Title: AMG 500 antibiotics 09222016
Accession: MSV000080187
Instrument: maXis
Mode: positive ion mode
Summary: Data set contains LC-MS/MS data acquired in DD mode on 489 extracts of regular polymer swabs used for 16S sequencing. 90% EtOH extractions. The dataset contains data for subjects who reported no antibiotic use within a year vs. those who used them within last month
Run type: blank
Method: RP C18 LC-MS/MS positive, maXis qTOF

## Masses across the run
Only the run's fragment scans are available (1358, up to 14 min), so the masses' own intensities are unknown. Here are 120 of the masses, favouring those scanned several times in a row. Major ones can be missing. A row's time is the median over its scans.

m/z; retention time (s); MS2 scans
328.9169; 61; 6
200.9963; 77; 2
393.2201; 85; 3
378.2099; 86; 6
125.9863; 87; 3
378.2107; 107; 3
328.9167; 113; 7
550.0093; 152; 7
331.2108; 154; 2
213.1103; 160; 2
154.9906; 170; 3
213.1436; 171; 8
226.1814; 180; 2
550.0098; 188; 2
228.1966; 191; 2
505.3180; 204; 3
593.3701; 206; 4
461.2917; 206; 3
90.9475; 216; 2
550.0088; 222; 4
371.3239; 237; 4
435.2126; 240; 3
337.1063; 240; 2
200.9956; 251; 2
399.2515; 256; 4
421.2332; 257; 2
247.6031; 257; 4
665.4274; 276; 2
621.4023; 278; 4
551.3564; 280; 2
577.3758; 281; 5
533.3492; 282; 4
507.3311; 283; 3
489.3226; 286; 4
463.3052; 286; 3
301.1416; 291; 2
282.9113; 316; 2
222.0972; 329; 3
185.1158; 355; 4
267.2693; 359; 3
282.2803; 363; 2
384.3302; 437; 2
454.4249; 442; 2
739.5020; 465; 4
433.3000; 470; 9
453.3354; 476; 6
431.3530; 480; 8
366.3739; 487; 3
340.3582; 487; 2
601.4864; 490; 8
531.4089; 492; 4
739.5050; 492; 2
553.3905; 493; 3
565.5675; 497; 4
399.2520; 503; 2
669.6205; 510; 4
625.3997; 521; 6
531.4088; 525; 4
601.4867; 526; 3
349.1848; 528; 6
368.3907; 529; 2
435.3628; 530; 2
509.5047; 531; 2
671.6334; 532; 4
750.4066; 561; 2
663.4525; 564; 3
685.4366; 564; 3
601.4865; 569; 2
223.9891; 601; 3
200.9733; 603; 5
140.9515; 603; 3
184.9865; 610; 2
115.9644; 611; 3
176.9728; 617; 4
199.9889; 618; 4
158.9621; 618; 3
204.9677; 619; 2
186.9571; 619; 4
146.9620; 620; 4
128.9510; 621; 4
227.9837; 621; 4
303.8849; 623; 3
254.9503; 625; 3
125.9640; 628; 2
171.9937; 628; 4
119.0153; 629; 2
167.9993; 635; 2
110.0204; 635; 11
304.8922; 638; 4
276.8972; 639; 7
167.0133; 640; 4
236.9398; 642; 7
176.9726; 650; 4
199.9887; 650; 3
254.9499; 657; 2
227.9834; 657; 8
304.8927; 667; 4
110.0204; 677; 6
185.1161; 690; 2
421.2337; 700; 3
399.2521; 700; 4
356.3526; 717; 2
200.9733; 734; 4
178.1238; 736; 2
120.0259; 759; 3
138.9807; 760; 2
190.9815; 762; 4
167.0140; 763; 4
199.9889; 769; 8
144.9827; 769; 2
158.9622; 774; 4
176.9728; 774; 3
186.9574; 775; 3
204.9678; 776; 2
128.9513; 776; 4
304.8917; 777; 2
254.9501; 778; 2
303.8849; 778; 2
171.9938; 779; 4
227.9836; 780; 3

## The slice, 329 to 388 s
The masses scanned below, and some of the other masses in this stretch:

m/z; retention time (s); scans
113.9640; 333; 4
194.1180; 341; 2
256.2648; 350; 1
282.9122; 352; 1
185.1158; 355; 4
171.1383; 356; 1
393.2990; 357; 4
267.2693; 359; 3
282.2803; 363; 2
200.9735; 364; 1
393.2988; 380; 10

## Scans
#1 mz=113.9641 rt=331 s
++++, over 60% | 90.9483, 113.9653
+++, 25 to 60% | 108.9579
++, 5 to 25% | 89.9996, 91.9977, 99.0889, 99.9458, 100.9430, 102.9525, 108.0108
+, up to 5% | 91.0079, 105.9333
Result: Likely inorganic or metal-containing ion.

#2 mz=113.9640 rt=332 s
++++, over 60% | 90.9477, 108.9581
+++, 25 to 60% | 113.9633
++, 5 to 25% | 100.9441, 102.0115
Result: Reads as iron adduct ion (FeC2H4NO+).

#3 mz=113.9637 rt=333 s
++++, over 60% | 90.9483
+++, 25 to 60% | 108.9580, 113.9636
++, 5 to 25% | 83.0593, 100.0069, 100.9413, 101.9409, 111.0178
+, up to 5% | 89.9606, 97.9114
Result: Likely inorganic or metal-containing ion.

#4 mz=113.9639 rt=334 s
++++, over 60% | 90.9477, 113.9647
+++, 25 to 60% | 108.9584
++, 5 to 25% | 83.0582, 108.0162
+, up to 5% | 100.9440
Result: Reads as iron adduct ion (FeC2H4NO+). A better scan would help confirm this.

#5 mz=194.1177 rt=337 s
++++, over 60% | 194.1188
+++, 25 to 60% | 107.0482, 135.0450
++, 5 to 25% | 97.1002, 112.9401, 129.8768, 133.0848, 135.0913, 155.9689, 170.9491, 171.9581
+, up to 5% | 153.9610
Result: Ion formula C11H16NO2+; adduct and structure open.

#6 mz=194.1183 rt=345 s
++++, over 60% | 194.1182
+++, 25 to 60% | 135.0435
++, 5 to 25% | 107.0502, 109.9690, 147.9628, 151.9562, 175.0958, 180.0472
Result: Ion formula probably C11H16NO2+.

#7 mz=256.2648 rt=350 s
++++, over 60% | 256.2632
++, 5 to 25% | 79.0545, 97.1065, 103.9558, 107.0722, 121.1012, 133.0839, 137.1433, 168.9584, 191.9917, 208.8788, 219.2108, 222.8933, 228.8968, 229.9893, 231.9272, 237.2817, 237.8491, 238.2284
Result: Ion formula C16H34NO+; adduct and structure open. A better scan would help confirm this.

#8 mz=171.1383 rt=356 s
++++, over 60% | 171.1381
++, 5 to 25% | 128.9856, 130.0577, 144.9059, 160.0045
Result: C10H19O2+; most likely C10H18O2 as [M+H]+. No structure assigned.

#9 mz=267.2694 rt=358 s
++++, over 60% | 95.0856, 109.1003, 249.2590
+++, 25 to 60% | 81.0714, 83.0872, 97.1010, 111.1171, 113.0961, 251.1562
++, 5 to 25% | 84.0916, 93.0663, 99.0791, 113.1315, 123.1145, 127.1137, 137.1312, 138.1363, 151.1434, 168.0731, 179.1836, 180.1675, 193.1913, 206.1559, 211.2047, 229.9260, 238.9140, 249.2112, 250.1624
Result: Mass differences fit H2O to 249.2590. Ion formula probably C18H35O+. May be an in-source fragment.

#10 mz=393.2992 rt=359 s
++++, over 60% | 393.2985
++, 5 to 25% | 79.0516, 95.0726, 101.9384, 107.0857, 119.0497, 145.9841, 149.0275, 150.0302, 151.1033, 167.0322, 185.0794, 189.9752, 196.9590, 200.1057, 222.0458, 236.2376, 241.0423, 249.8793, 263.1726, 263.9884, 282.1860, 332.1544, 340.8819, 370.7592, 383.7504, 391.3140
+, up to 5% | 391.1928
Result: Ion formula probably C24H41O4+. A better scan would help confirm this.

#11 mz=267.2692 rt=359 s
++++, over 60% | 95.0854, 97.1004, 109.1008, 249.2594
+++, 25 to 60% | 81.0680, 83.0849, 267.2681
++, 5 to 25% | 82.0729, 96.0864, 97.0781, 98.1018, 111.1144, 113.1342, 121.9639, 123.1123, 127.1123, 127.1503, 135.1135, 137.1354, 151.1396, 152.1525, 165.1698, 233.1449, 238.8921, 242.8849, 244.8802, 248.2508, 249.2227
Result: Mass differences fit H2O to 249.2594. Ion formula probably C18H35O+. May be an in-source fragment.

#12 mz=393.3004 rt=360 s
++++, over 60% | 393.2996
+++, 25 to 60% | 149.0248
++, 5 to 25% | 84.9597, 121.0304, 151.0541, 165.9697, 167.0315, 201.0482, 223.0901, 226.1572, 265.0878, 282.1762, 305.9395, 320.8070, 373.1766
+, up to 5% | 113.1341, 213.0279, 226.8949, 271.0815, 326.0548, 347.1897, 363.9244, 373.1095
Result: Ion formula probably C24H41O4+. A better scan would help confirm this.

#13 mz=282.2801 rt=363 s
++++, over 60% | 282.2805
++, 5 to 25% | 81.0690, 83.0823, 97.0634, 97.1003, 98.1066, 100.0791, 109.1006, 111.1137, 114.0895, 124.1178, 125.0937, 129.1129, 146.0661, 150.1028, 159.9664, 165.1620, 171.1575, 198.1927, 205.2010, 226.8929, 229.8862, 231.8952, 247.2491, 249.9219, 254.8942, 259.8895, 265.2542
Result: Mass differences fit NH3 to 265.2542. Ion formula probably C18H36NO+.

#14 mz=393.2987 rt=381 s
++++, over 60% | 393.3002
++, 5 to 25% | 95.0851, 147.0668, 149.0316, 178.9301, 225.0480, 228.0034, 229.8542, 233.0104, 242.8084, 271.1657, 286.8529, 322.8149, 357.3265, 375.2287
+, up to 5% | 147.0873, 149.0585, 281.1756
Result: Ion formula probably C24H41O4+. A better scan would help confirm this.

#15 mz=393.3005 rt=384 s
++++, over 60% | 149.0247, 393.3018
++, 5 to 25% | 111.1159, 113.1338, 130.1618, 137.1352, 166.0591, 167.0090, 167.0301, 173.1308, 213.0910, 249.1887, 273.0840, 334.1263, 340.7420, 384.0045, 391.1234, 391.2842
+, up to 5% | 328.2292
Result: Ion formula probably C24H41O4+.

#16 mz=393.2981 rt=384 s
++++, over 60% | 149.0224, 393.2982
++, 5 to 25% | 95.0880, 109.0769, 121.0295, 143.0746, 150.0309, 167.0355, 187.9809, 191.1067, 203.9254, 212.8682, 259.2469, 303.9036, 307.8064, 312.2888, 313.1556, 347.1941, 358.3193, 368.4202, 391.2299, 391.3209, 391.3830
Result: Ion formula probably C24H41O4+. A better scan would help confirm this.

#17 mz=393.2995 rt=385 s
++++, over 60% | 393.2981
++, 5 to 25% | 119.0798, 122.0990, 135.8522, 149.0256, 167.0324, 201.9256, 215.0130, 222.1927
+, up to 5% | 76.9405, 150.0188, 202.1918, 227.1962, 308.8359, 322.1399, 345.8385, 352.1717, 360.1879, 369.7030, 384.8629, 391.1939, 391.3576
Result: Ion formula probably C24H41O4+. A better scan would help confirm this.

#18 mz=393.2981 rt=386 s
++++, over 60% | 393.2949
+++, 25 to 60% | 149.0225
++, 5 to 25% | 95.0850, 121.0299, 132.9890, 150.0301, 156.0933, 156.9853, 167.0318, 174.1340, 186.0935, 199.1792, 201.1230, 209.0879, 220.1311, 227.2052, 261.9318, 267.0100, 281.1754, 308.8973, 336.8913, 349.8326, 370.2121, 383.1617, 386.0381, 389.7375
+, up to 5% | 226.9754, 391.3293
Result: Formula: undetermined. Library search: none.

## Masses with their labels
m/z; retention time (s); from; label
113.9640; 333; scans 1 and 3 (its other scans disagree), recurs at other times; probably an inorganic or metal-containing ion (perhaps background, or a peak's tail)
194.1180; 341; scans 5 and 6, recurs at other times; C11H16NO2+ (perhaps background, or a peak's tail)
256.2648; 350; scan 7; probably C16H34NO+
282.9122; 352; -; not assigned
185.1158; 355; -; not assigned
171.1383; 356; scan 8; probably C10H18O2 [M+H]+
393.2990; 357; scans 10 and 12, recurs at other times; tentatively C24H41O4+ (perhaps background, or a peak's tail)
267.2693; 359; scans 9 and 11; tentatively C18H35O+
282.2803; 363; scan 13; tentatively C18H36NO+
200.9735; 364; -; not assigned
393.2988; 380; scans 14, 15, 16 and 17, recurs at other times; tentatively C24H41O4+ (perhaps background, or a peak's tail)